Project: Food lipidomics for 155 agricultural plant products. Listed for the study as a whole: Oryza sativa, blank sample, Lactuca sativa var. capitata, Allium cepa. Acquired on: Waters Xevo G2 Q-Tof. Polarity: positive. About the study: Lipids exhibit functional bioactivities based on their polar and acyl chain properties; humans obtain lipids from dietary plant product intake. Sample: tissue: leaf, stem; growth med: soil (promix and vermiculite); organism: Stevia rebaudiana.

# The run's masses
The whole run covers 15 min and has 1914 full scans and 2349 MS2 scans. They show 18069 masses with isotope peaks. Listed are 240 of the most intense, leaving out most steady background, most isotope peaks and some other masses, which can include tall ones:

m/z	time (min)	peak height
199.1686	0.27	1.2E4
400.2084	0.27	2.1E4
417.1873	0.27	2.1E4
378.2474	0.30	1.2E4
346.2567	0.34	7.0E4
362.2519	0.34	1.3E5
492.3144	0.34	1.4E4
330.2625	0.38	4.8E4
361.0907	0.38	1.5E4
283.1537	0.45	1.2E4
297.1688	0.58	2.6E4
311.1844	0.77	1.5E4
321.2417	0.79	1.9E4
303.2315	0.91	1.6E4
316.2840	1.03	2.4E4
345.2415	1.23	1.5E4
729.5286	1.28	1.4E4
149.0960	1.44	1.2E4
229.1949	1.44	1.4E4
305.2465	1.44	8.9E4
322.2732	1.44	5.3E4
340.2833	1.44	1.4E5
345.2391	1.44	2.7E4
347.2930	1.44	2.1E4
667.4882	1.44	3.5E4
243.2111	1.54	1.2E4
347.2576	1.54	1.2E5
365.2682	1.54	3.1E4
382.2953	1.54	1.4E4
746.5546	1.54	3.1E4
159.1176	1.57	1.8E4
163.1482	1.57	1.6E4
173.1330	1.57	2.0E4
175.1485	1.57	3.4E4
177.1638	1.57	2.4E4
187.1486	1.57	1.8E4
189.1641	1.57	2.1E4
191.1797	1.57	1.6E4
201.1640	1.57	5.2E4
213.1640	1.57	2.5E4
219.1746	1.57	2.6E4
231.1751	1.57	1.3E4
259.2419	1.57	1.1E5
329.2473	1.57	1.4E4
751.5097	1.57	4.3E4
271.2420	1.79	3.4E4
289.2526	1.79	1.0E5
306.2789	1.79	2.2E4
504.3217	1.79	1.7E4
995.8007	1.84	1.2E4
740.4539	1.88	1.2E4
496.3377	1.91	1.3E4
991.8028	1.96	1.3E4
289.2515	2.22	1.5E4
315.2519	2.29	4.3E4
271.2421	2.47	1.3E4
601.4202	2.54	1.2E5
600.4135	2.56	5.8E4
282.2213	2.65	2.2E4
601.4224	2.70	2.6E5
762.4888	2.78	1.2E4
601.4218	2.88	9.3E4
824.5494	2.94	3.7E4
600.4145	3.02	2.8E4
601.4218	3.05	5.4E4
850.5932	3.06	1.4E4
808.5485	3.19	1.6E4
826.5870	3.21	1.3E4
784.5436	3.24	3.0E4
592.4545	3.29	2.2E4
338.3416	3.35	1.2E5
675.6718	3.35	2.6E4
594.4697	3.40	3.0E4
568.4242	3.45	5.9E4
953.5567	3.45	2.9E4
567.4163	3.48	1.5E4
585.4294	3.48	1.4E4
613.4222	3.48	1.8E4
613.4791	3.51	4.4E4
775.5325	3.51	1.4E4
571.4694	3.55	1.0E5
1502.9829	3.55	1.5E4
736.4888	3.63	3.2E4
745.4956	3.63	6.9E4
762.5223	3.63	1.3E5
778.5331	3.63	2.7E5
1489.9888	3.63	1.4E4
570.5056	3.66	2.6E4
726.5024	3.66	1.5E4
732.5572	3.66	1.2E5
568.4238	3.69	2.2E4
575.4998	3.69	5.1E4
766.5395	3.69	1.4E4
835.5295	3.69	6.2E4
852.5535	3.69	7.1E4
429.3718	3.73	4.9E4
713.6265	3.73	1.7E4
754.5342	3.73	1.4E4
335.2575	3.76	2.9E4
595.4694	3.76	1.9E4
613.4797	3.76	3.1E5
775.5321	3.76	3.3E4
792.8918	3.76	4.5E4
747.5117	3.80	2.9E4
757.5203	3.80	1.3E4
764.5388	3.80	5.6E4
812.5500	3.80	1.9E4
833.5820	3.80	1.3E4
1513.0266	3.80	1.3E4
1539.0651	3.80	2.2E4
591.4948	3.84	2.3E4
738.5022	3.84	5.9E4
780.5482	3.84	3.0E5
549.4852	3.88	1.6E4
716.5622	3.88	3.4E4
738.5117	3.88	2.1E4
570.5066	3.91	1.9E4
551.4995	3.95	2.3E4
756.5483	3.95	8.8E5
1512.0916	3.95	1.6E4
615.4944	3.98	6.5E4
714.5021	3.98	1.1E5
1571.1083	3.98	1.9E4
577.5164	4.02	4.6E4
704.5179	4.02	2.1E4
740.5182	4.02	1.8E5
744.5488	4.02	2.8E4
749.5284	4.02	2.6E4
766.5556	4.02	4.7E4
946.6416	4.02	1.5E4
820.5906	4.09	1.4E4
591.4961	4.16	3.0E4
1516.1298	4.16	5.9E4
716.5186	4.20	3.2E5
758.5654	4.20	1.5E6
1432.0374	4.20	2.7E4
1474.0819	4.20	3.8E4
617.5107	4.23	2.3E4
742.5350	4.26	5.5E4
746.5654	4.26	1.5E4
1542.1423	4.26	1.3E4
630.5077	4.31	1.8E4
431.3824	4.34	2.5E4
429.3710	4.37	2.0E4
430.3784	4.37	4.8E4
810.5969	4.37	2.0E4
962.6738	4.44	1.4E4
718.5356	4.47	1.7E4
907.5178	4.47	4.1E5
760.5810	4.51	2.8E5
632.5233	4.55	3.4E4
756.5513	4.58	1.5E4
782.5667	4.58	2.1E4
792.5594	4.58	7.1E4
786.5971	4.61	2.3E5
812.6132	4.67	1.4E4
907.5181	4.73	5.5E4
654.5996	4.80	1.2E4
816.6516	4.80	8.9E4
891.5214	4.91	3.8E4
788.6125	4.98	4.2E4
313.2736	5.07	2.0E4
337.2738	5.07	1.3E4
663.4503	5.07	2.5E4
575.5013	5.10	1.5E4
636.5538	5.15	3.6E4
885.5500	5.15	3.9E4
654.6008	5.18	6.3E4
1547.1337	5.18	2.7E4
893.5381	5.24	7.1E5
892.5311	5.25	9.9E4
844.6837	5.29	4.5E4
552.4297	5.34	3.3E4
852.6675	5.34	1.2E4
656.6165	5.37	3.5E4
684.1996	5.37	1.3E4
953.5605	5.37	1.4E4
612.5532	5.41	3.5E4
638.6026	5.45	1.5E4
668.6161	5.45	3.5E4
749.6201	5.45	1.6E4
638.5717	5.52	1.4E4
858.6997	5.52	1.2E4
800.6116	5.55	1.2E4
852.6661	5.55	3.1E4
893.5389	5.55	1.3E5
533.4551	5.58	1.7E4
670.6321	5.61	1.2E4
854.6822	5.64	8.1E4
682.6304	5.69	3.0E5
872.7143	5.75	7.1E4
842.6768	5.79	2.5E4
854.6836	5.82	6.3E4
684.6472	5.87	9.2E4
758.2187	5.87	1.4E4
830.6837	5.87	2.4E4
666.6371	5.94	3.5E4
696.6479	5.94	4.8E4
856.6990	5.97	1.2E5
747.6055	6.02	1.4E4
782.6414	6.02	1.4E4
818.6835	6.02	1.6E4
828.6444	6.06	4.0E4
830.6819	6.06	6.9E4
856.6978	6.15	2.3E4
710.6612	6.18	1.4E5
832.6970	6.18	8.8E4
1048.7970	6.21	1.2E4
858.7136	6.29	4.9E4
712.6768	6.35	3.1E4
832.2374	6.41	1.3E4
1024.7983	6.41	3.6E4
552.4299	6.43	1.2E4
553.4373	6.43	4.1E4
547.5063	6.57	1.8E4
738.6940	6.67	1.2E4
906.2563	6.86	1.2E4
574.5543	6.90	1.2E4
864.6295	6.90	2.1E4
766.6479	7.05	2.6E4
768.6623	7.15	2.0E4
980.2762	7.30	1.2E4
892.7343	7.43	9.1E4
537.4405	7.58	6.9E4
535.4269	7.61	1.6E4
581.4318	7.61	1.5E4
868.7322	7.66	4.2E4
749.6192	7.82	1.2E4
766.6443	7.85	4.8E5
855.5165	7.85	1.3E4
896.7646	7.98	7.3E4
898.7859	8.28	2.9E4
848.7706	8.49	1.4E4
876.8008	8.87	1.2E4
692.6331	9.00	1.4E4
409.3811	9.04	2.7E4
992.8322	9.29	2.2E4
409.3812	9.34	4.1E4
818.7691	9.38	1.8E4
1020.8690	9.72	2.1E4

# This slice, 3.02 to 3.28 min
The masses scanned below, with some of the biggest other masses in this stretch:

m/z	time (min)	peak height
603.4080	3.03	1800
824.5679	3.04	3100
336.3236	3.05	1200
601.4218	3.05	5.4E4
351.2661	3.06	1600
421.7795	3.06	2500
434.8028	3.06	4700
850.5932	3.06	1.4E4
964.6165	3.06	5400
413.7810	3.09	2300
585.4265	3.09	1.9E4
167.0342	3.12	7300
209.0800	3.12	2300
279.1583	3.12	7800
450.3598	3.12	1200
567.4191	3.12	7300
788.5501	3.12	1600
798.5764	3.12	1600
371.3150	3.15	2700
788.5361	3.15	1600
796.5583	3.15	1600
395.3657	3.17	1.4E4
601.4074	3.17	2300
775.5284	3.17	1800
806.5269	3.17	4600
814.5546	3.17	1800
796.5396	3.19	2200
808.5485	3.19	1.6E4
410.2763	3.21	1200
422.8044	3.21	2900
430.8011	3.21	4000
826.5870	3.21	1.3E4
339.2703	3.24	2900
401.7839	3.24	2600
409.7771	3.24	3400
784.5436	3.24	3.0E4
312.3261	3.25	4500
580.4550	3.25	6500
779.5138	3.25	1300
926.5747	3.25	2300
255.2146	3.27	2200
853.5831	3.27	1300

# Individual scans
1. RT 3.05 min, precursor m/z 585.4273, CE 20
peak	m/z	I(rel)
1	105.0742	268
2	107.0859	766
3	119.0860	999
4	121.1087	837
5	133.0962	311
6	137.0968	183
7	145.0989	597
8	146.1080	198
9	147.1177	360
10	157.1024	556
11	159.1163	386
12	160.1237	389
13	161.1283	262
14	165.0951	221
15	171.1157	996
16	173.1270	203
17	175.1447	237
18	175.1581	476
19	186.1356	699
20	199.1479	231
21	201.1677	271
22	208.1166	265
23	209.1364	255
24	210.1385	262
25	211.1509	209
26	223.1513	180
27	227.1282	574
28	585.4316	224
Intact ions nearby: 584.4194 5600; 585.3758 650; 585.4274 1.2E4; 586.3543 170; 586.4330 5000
Ion formula probably C40H57O3+. Much of the strong signal is not assigned to this ion.

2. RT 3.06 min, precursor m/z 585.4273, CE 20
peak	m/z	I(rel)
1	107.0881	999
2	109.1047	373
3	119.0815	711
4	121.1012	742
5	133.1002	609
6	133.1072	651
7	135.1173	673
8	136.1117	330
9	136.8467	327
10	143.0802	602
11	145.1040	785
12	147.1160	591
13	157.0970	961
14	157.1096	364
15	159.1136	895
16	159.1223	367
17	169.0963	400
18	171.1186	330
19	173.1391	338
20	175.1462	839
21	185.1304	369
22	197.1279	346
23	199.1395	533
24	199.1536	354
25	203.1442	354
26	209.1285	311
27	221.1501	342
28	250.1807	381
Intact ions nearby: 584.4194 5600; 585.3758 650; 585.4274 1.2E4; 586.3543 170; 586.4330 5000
Ion formula probably C40H57O3+. Much of the strong signal is not assigned to this ion.

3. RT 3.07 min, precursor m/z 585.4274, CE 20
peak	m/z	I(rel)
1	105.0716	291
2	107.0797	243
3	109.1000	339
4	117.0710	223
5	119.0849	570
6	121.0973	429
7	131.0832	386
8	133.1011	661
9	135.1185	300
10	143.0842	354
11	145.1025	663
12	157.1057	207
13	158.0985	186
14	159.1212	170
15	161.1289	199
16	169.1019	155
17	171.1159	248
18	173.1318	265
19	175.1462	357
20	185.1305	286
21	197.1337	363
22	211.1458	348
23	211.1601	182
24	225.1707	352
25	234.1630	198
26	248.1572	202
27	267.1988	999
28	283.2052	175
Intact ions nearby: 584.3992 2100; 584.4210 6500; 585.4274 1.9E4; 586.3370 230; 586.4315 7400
Ion formula probably C40H57O3+. (p = 0.83). Likely class: Prenol lipids.
Assigned peaks:
- 105.0716 C8H9+
- 109.1000 C8H13+
- 117.0710 C9H9+
- 119.0849 C9H11+
- 133.1011 C10H13+
- 135.1185 C10H15+
- 143.0842 C11H11+
- 145.1025 C11H13+
- 169.1019 C13H13+
- 171.1159 C13H15+
- 173.1318 C13H17+
- 175.1462 C13H19+
- 185.1305 C14H17+
- 197.1337 C15H17+
- 211.1458 C16H19+
- 283.2052 C20H27O+
Possible structures for C40H56O3 [M+H]+ (probability):
- 0.09 Antheraxanthin, CC(C=CC=C(C)C=CC1=C(C)CC(O)CC1(C)C)=CC=CC=C(C)C=CC=C(C)C=CC12OC1(C)CC(O)CC2(C)C
- 0.03 CC(C=CC=C(C)C=CC12OC1(C)CC(O)CC2(C)C)=CC=CC=C(C)C=CC=C(C)C1C=C2C(C)(C)CCCC2(C)O1
- 0.88 something else

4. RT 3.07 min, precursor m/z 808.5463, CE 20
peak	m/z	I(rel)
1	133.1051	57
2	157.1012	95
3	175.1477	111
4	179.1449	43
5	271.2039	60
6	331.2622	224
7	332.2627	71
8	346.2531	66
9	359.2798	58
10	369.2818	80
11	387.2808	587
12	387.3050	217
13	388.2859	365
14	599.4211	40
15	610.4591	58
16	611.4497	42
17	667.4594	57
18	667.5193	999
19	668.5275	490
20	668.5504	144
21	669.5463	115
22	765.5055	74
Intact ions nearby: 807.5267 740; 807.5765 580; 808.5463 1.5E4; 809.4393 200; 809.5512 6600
A weak lead: PE 40:6;O, C45H78NO9P, [M+H]+. The call may need more than this one scan. (p = 0.54).
Assigned peaks:
- 157.1012 C12H13+
- 175.1477 C13H19+
- 179.1449 C12H19O+
- 271.2039 C19H27O+
- 331.2622 C22H35O2+
- 359.2798 C20H39O5+
- 369.2818 C25H37O2+
- 388.2859 C24H38NO3+
- 669.5463 C43H73O5+
- 765.5055 C43H74O9P+ loss of C2H5N

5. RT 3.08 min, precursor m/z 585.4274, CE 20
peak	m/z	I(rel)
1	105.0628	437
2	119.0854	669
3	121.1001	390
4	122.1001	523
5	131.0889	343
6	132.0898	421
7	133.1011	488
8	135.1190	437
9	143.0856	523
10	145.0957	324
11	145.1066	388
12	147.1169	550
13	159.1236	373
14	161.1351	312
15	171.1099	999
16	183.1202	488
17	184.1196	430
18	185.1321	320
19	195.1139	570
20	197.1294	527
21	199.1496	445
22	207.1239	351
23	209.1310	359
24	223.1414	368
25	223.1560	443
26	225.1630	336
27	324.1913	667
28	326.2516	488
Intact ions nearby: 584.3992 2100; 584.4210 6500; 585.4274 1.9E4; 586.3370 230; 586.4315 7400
The ion is C40H57O3+. A better scan would help confirm this. Much of the strong signal is not assigned to this ion.

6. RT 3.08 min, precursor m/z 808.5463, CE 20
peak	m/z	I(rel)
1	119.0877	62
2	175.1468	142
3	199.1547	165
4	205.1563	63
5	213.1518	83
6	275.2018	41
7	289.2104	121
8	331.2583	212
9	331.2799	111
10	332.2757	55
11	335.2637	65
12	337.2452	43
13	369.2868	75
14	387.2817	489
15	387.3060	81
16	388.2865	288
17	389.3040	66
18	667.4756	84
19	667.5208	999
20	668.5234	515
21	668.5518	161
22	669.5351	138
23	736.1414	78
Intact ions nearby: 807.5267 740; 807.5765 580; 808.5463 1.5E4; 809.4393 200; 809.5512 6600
A weak lead: PE 40:6;O, C45H78NO9P, [M+H]+. The call may need more than this one scan. (p = 0.57).
Assigned peaks:
- 175.1468 C13H19+
- 275.2018 C18H27O2+
- 388.2865 C24H38NO3+
- 389.3040 C25H41O3+

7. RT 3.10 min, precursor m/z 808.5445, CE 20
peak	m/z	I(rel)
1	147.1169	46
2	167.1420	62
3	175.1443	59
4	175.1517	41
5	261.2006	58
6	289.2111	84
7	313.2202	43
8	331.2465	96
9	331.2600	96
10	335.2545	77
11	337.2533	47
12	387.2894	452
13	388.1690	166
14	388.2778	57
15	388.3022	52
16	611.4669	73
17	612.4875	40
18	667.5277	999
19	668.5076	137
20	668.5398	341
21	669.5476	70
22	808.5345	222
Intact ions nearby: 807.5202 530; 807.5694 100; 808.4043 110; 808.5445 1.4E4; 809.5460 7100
Ion formula probably C45H79NO9P+.

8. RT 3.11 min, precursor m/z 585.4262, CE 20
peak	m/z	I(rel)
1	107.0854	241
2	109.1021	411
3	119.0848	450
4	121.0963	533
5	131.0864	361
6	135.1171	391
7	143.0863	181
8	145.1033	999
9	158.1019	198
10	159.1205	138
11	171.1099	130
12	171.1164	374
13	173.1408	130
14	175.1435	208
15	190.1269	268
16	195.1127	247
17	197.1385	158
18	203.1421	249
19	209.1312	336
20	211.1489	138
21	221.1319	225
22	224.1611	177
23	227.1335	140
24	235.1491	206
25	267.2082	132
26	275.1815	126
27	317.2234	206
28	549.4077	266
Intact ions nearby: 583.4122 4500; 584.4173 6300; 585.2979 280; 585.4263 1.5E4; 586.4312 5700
Ion formula probably C40H57O3+. (p = 0.60). Likely class: Prenol lipids.
Assigned peaks:
- 107.0854 C8H11+
- 109.1021 C8H13+
- 119.0848 C9H11+
- 131.0864 C10H11+
- 135.1171 C10H15+
- 143.0863 C11H11+
- 171.1164 C13H15+
- 203.1421 C14H19O+
- 209.1312 C16H17+
- 211.1489 C16H19+
- 221.1319 C17H17+
- 235.1491 C18H19+
- 267.2082 C20H27+
- 275.1815 C21H23+
- 317.2234 C24H29+
- 549.4077 C40H53O+ loss of 2 H2O
Possible structures for C40H56O3 [M+H]+ (probability):
- 0.10 Antheraxanthin, CC(C=CC=C(C)C=CC1=C(C)CC(O)CC1(C)C)=CC=CC=C(C)C=CC=C(C)C=CC12OC1(C)CC(O)CC2(C)C
- 0.04 Lutein 5,6-epoxide, CC(C=CC=C(C)C=CC1C(C)=CC(O)CC1(C)C)=CC=CC=C(C)C=CC=C(C)C=CC12OC1(C)CC(O)CC2(C)C
- 0.86 something else

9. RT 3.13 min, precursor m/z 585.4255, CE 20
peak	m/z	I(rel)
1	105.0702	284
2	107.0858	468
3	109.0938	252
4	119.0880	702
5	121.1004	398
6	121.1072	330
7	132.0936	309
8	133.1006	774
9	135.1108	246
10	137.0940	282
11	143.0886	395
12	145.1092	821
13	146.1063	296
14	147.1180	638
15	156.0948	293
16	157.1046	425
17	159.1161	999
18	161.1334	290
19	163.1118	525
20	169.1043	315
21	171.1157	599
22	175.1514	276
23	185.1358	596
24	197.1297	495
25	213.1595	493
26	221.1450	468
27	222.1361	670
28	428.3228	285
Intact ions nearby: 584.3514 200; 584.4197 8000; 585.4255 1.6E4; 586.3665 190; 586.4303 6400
The ion is C40H57O3+. A better scan would help confirm this. Much of the strong signal is not assigned to this ion.

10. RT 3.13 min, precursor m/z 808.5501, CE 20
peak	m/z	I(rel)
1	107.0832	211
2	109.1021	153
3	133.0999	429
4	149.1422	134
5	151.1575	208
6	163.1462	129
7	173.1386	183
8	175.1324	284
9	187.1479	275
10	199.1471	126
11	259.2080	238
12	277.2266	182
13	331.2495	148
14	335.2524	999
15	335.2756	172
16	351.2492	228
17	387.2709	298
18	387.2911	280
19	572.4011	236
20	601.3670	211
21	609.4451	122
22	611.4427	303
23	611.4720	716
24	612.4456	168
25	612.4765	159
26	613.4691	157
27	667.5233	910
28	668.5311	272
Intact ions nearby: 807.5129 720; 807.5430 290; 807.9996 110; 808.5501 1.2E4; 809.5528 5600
Probably PE 40:6;O, C45H78NO9P, as [M+H]+. A better scan would help confirm this. (p = 0.78).
Assigned peaks:
- 109.1021 C8H13+
- 133.0999 C10H13+
- 175.1324 C9H19O3+
- 187.1479 C14H19+
- 199.1471 C15H19+
- 259.2080 C18H27O+
- 331.2495 C18H35O5+
- 351.2492 C21H35O4+
- 387.2911 C25H39O3+

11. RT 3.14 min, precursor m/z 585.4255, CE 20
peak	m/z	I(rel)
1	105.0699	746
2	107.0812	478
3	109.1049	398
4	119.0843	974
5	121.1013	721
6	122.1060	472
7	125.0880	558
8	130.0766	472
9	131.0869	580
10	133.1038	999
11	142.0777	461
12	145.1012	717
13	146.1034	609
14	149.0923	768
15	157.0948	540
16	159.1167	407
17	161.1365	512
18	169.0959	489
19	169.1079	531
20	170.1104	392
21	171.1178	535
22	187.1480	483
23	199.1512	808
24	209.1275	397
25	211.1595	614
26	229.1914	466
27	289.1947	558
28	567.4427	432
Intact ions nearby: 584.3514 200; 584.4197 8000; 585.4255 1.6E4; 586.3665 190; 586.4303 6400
The ion is C40H57O3+. A better scan would help confirm this. Much of the strong signal is not assigned to this ion.

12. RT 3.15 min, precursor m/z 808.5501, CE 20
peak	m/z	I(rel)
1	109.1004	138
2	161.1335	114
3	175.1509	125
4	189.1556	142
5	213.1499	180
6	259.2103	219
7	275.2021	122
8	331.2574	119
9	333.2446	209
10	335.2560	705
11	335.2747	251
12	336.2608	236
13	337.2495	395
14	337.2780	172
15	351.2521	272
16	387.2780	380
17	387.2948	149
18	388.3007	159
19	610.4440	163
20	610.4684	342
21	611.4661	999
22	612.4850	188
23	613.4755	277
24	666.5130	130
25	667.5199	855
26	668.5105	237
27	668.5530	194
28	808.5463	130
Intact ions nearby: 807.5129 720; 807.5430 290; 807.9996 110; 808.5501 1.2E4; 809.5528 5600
Ion formula probably C45H79NO9P+. A better scan would help confirm this. (p = 0.73).
Assigned peaks:
- 109.1004 C8H13+
- 161.1335 C12H17+
- 213.1499 C12H21O3+
- 275.2021 C18H27O2+
- 333.2446 C21H33O3+
- 335.2560 C21H35O3+
- 351.2521 C21H35O4+
- 808.5463 C45H79NO9P+ (precursor)

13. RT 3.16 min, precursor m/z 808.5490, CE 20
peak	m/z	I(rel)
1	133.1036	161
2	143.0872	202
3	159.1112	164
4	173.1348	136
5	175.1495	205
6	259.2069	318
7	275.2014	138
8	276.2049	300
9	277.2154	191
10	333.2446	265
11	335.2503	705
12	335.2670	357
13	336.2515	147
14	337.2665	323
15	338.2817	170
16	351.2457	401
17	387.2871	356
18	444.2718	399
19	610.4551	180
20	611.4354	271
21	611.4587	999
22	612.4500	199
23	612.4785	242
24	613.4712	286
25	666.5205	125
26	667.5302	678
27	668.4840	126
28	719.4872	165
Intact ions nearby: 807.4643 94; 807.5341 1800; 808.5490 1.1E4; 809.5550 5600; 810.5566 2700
Ion formula probably C45H79NO9P+. A better scan would help confirm this. (p = 0.73).
Assigned peaks:
- 143.0872 C11H11+
- 175.1495 C13H19+
- 259.2069 C18H27O+
- 275.2014 C18H27O2+
- 277.2154 C18H29O2+
- 333.2446 C21H33O3+
- 387.2871 C25H39O3+
- 611.4354 C38H59O6+
- 666.5205 C39H73NO5P+
- 667.5302 C43H71O5+

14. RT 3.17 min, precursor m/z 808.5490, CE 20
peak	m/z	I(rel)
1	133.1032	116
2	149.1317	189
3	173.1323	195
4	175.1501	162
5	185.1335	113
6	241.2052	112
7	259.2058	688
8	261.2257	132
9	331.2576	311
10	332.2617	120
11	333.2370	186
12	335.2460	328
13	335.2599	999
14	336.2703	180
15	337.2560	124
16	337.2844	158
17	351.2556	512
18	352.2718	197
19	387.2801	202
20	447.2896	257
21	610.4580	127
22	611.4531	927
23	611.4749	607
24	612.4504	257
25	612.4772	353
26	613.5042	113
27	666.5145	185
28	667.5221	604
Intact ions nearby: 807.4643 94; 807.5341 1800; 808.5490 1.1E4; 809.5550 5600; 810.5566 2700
Probably PE 40:6;O, C45H78NO9P, as [M+H]+. A better scan would help confirm this. (p = 0.78).
Assigned peaks:
- 149.1317 C11H17+
- 173.1323 C13H17+
- 175.1501 C13H19+
- 185.1335 C14H17+
- 259.2058 C18H27O+
- 335.2599 C21H35O3+
- 336.2703 C24H34N+
- 337.2844 C18H42O3P+
- 352.2718 C17H38NO6+
- 447.2896 C23H44O6P+

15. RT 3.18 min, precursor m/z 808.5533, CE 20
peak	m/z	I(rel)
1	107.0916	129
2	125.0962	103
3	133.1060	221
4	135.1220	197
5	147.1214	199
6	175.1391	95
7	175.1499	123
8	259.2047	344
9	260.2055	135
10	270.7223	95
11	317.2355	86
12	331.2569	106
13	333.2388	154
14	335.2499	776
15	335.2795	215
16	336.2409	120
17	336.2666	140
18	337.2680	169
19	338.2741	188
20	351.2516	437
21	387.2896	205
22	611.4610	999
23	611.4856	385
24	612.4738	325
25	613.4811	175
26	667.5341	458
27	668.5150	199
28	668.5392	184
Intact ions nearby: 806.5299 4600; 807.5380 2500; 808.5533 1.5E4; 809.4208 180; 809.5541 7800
Probably PE 40:6;O, C45H78NO9P, as [M+H]+. A better scan would help confirm this. (p = 0.76).
Assigned peaks:
- 125.0962 C8H13O+
- 175.1499 C13H19+
- 259.2047 C18H27O+
- 333.2388 C21H33O3+
- 335.2795 C18H39O5+
- 336.2409 C16H34NO6+
- 351.2516 C21H35O4+
- 387.2896 C25H39O3+
- 667.5341 C43H71O5+

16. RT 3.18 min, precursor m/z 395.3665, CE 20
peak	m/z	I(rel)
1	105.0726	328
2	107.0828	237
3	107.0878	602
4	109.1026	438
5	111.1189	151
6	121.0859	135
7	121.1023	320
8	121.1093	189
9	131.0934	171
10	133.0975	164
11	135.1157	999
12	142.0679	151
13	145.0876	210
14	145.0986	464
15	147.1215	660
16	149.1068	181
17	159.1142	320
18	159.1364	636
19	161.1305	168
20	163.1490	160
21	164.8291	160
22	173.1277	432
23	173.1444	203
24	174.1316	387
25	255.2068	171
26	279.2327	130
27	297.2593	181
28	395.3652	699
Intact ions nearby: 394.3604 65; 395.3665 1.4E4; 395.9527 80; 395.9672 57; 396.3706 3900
Ion formula probably C29H47+. Much of the strong signal is not assigned to this ion.

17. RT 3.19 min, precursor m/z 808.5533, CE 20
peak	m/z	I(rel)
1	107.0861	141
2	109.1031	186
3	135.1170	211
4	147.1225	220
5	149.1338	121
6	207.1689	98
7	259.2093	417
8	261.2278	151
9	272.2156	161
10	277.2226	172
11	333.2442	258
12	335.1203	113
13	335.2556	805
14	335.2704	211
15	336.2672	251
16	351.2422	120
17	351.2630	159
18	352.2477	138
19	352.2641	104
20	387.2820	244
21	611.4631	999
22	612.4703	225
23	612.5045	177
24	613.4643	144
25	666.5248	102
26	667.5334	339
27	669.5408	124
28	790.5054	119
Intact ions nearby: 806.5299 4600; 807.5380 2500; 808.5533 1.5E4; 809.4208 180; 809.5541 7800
A weak lead: PE 40:6;O, C45H78NO9P, [M+H]+. A better scan would help confirm this. (p = 0.68).
Assigned peaks:
- 107.0861 C8H11+
- 135.1170 C10H15+
- 149.1338 C11H17+
- 333.2442 C21H33O3+
- 335.2556 C21H35O3+
- 351.2630 C18H40O4P+
- 352.2477 C20H34NO4+
- 667.5334 C43H71O5+

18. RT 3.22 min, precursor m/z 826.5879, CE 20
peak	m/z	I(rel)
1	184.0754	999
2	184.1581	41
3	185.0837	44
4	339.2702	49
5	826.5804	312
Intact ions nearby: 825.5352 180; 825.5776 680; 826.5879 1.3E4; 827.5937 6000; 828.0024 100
Ion C46H85NO9P+, likely [M+H]+ of C46H84NO9P; structure open. (p = 0.84). Likely class: Glycerophospholipids.
Assigned peaks:
- 339.2702 C24H35O+

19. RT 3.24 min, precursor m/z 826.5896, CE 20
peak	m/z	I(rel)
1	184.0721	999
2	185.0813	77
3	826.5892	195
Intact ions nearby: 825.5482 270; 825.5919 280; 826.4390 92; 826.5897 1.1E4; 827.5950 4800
Probably PC 38:4;O, C46H84NO9P, as [M+H]+. (p = 0.85).
Assigned peaks:
- 184.0721 C5H15NO4P+
- 185.0813 C9H13O4+
- 826.5892 C46H85NO9P+ (precursor)

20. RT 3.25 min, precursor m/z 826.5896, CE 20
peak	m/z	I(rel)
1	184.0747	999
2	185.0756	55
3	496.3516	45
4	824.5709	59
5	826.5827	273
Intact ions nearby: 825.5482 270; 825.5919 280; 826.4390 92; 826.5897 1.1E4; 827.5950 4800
Ion formula probably C46H85NO9P+. (p = 0.62)

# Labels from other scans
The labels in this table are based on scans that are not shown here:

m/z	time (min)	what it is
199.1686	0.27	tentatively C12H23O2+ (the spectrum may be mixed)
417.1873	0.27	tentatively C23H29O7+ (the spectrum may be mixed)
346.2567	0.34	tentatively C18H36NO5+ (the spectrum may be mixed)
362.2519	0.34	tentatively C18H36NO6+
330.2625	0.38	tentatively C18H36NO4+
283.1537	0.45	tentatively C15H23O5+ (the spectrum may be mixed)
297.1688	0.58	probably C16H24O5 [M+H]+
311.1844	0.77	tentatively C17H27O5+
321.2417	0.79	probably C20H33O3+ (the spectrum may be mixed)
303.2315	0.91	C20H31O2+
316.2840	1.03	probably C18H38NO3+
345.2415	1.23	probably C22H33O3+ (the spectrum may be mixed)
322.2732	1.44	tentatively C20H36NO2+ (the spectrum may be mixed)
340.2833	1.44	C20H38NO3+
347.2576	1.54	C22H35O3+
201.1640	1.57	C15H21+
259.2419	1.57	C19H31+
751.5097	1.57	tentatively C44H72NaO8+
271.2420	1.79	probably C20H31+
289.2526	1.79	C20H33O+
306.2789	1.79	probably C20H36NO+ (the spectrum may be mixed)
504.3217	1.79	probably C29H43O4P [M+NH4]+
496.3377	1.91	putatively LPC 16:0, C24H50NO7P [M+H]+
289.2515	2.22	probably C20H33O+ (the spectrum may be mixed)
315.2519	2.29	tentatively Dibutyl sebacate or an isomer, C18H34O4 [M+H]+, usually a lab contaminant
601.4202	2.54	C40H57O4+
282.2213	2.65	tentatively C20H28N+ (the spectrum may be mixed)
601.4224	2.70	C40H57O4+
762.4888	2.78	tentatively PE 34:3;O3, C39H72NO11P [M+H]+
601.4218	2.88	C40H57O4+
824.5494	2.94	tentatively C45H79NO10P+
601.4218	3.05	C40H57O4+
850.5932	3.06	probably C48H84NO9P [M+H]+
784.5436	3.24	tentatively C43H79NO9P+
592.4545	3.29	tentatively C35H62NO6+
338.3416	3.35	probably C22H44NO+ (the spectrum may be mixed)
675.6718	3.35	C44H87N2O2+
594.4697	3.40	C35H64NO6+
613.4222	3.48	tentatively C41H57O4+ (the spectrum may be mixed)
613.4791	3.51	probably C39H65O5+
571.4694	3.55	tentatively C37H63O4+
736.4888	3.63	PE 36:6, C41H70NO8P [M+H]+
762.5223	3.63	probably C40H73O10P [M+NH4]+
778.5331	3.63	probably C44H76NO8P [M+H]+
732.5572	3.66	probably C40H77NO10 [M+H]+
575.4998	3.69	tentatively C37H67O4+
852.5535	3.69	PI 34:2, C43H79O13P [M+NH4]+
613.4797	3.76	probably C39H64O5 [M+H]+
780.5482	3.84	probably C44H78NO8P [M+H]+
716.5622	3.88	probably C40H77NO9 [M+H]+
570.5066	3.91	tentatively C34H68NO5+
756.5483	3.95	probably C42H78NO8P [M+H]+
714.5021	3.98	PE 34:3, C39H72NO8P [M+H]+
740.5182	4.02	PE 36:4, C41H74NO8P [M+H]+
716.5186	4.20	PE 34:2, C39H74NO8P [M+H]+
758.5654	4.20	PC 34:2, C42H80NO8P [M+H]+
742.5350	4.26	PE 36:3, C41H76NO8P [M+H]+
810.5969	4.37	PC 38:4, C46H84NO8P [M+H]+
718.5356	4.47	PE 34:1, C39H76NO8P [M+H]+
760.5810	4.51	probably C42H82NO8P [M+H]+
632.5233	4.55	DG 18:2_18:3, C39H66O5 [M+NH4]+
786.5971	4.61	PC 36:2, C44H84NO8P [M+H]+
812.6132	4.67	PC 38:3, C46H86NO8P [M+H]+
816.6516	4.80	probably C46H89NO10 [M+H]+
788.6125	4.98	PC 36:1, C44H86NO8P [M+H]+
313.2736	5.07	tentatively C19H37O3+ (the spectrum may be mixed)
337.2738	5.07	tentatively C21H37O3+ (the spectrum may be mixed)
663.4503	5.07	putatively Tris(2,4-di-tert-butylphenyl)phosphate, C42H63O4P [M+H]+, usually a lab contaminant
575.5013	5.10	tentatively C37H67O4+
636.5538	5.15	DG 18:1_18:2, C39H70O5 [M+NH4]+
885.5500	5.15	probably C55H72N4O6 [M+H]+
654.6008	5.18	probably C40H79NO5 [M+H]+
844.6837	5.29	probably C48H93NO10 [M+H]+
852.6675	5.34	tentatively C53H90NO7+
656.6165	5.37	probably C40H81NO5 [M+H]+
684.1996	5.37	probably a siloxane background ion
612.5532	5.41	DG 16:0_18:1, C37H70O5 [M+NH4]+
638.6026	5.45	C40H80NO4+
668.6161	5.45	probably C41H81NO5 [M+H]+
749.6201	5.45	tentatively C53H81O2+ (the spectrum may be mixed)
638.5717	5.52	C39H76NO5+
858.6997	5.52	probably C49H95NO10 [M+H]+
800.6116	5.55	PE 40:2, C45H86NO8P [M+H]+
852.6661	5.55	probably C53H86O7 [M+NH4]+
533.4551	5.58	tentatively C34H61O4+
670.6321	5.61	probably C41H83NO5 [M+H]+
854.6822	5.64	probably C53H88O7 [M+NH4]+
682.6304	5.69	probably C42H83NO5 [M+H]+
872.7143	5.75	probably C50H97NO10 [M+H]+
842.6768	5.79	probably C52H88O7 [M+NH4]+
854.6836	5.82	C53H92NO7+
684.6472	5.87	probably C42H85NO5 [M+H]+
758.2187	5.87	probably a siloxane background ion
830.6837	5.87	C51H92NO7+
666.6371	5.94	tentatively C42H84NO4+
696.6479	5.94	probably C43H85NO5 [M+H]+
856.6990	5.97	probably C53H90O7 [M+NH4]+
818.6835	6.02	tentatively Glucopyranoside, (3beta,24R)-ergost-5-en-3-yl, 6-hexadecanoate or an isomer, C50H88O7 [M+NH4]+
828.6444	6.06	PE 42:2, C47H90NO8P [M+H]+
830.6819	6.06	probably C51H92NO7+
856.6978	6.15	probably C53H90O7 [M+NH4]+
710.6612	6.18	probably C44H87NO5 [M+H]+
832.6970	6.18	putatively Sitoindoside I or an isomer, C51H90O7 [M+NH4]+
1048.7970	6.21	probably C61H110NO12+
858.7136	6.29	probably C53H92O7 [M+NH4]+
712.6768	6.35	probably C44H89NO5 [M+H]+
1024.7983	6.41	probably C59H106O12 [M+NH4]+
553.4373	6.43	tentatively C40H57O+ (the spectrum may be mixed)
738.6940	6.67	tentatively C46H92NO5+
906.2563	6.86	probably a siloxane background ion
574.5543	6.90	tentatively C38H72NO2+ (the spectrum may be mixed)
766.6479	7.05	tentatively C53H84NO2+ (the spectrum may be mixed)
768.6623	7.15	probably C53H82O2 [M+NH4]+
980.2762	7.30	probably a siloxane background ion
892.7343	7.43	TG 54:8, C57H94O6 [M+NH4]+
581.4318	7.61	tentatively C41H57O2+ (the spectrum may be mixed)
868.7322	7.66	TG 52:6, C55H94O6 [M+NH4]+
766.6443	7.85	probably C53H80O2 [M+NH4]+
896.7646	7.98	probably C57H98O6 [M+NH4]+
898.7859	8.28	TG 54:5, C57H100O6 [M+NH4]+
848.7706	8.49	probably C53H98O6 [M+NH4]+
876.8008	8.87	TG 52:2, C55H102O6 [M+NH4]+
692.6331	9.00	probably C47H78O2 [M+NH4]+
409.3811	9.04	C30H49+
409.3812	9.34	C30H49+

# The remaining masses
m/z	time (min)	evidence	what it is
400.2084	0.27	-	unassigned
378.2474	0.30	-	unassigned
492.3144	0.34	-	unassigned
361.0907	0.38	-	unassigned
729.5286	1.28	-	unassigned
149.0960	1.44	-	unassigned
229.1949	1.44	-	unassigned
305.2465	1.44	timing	probably [M+H-H2O]+ of the molecule that gives 340.2833 (C20H34O3)
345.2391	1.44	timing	probably [M+Na]+ of the molecule that gives 340.2833 (C20H34O3)
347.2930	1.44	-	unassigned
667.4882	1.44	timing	probably [2M+Na]+ of the molecule that gives 340.2833 (C20H34O3)
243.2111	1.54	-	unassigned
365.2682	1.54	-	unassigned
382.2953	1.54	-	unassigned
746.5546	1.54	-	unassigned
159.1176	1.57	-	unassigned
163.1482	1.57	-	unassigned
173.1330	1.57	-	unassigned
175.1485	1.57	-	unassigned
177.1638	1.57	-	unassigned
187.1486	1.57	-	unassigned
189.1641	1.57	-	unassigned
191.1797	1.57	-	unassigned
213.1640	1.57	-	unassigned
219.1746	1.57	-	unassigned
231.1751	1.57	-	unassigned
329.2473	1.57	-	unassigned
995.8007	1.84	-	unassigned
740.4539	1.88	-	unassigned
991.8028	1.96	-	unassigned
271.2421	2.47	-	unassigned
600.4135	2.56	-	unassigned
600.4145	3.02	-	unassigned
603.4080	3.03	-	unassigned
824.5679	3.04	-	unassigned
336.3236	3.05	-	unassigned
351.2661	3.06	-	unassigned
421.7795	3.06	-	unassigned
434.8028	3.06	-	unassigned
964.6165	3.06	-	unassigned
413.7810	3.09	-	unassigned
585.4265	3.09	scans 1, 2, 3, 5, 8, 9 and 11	tentatively C40H57O3+ (the spectrum may be mixed)
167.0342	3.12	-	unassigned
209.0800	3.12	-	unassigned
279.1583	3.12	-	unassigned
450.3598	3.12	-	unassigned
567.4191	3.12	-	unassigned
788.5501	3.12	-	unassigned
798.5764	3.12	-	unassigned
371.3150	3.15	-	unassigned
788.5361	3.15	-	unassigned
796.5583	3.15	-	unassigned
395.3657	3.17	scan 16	tentatively C29H47+ (the spectrum may be mixed)
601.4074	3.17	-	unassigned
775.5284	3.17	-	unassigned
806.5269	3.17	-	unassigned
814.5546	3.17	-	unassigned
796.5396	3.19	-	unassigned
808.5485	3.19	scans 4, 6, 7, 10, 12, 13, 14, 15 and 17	likely PE 40:6;O, C45H78NO9P [M+H]+
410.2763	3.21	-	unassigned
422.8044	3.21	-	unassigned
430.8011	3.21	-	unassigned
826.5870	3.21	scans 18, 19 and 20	likely PC 38:4;O, C46H84NO9P [M+H]+
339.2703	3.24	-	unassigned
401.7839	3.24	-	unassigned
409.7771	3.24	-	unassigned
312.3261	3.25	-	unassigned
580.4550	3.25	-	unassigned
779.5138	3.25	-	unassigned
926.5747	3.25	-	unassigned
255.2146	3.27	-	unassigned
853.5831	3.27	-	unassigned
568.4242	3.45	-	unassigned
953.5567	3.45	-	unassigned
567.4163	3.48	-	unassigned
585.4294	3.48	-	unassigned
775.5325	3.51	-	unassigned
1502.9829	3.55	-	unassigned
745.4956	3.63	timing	probably [M+H]+ of the molecule that gives 762.5223 (C40H73O10P)
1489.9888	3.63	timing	probably [2M+H]+ of the molecule that gives 762.5223 (C40H73O10P)
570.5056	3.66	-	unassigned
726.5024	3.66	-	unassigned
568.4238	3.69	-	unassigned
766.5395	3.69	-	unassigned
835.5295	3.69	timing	probably [M+H]+ of the molecule that gives 852.5535 (PI 34:2)
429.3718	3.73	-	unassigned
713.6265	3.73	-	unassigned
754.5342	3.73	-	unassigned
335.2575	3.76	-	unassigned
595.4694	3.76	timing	probably [M+H-H2O]+ of the molecule that gives 613.4797 (C39H64O5)
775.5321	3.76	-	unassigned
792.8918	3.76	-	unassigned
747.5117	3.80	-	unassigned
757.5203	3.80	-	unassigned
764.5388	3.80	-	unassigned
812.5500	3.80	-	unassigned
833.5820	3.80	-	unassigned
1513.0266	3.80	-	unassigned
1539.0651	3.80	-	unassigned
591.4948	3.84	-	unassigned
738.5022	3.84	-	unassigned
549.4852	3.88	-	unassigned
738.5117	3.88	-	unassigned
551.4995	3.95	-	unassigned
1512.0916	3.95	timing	probably [2M+H]+ of the molecule that gives 756.5483 (C42H78NO8P)
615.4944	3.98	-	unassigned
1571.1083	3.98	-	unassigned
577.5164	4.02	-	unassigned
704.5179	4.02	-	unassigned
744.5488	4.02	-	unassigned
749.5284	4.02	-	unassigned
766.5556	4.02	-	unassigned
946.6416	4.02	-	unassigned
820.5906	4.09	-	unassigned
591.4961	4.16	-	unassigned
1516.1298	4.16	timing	probably [2M+H]+ of the molecule that gives 758.5654 (PC 34:2)
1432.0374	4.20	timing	probably [2M+H]+ of the molecule that gives 716.5186 (PE 34:2)
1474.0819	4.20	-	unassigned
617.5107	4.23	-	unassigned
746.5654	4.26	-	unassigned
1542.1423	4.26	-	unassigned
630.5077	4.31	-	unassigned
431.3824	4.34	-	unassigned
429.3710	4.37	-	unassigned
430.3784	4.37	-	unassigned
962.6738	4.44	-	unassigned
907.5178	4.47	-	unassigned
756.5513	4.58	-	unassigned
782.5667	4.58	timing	probably [M+Na]+ of the molecule that gives 760.5810 (C42H82NO8P)
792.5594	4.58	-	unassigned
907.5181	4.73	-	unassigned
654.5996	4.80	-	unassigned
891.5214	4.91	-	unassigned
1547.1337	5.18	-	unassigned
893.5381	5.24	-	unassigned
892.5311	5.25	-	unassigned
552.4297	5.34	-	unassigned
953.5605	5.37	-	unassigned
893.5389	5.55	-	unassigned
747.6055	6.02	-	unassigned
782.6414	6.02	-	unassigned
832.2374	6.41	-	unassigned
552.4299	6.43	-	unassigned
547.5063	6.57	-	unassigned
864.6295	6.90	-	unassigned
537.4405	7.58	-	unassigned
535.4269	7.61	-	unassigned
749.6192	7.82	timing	probably [M+H]+ of the molecule that gives 766.6443 (C53H80O2)
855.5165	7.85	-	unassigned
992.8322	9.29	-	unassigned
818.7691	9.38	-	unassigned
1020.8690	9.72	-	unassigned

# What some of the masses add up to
- At 1.44 min, 4 masses probably come from one molecule, C20H34O3: 340.2833 [M+NH4]+, 345.2391 [M+Na]+, 305.2465 [M+H-H2O]+ and 667.4882 [2M+Na]+.
- At 3.63 min, 3 masses probably come from one molecule, C40H73O10P: 762.5223 [M+NH4]+, 745.4956 [M+H]+ and 1489.9888 [2M+H]+.
- At 3.69 min, 2 masses probably come from one molecule, PI 34:2 (C43H79O13P): 852.5535 [M+NH4]+ and 835.5295 [M+H]+.
- At 3.76 min, 2 masses probably come from one molecule, C39H64O5: 613.4797 [M+H]+ and 595.4694 [M+H-H2O]+.
- At 3.95 min, 2 masses probably come from one molecule, C42H78NO8P: 756.5483 [M+H]+ and 1512.0916 [2M+H]+.
- At 4.20 min, 2 masses probably come from one molecule, PC 34:2 (C42H80NO8P): 758.5654 [M+H]+ and 1516.1298 [2M+H]+.
- At 4.20 min, 2 masses probably come from one molecule, PE 34:2 (C39H74NO8P): 716.5186 [M+H]+ and 1432.0374 [2M+H]+.
- At 4.51 min, 2 masses probably come from one molecule, C42H82NO8P: 760.5810 [M+H]+ and 782.5667 [M+Na]+.
- At 7.85 min, 2 masses probably come from one molecule, C53H80O2: 766.6443 [M+NH4]+ and 749.6192 [M+H]+.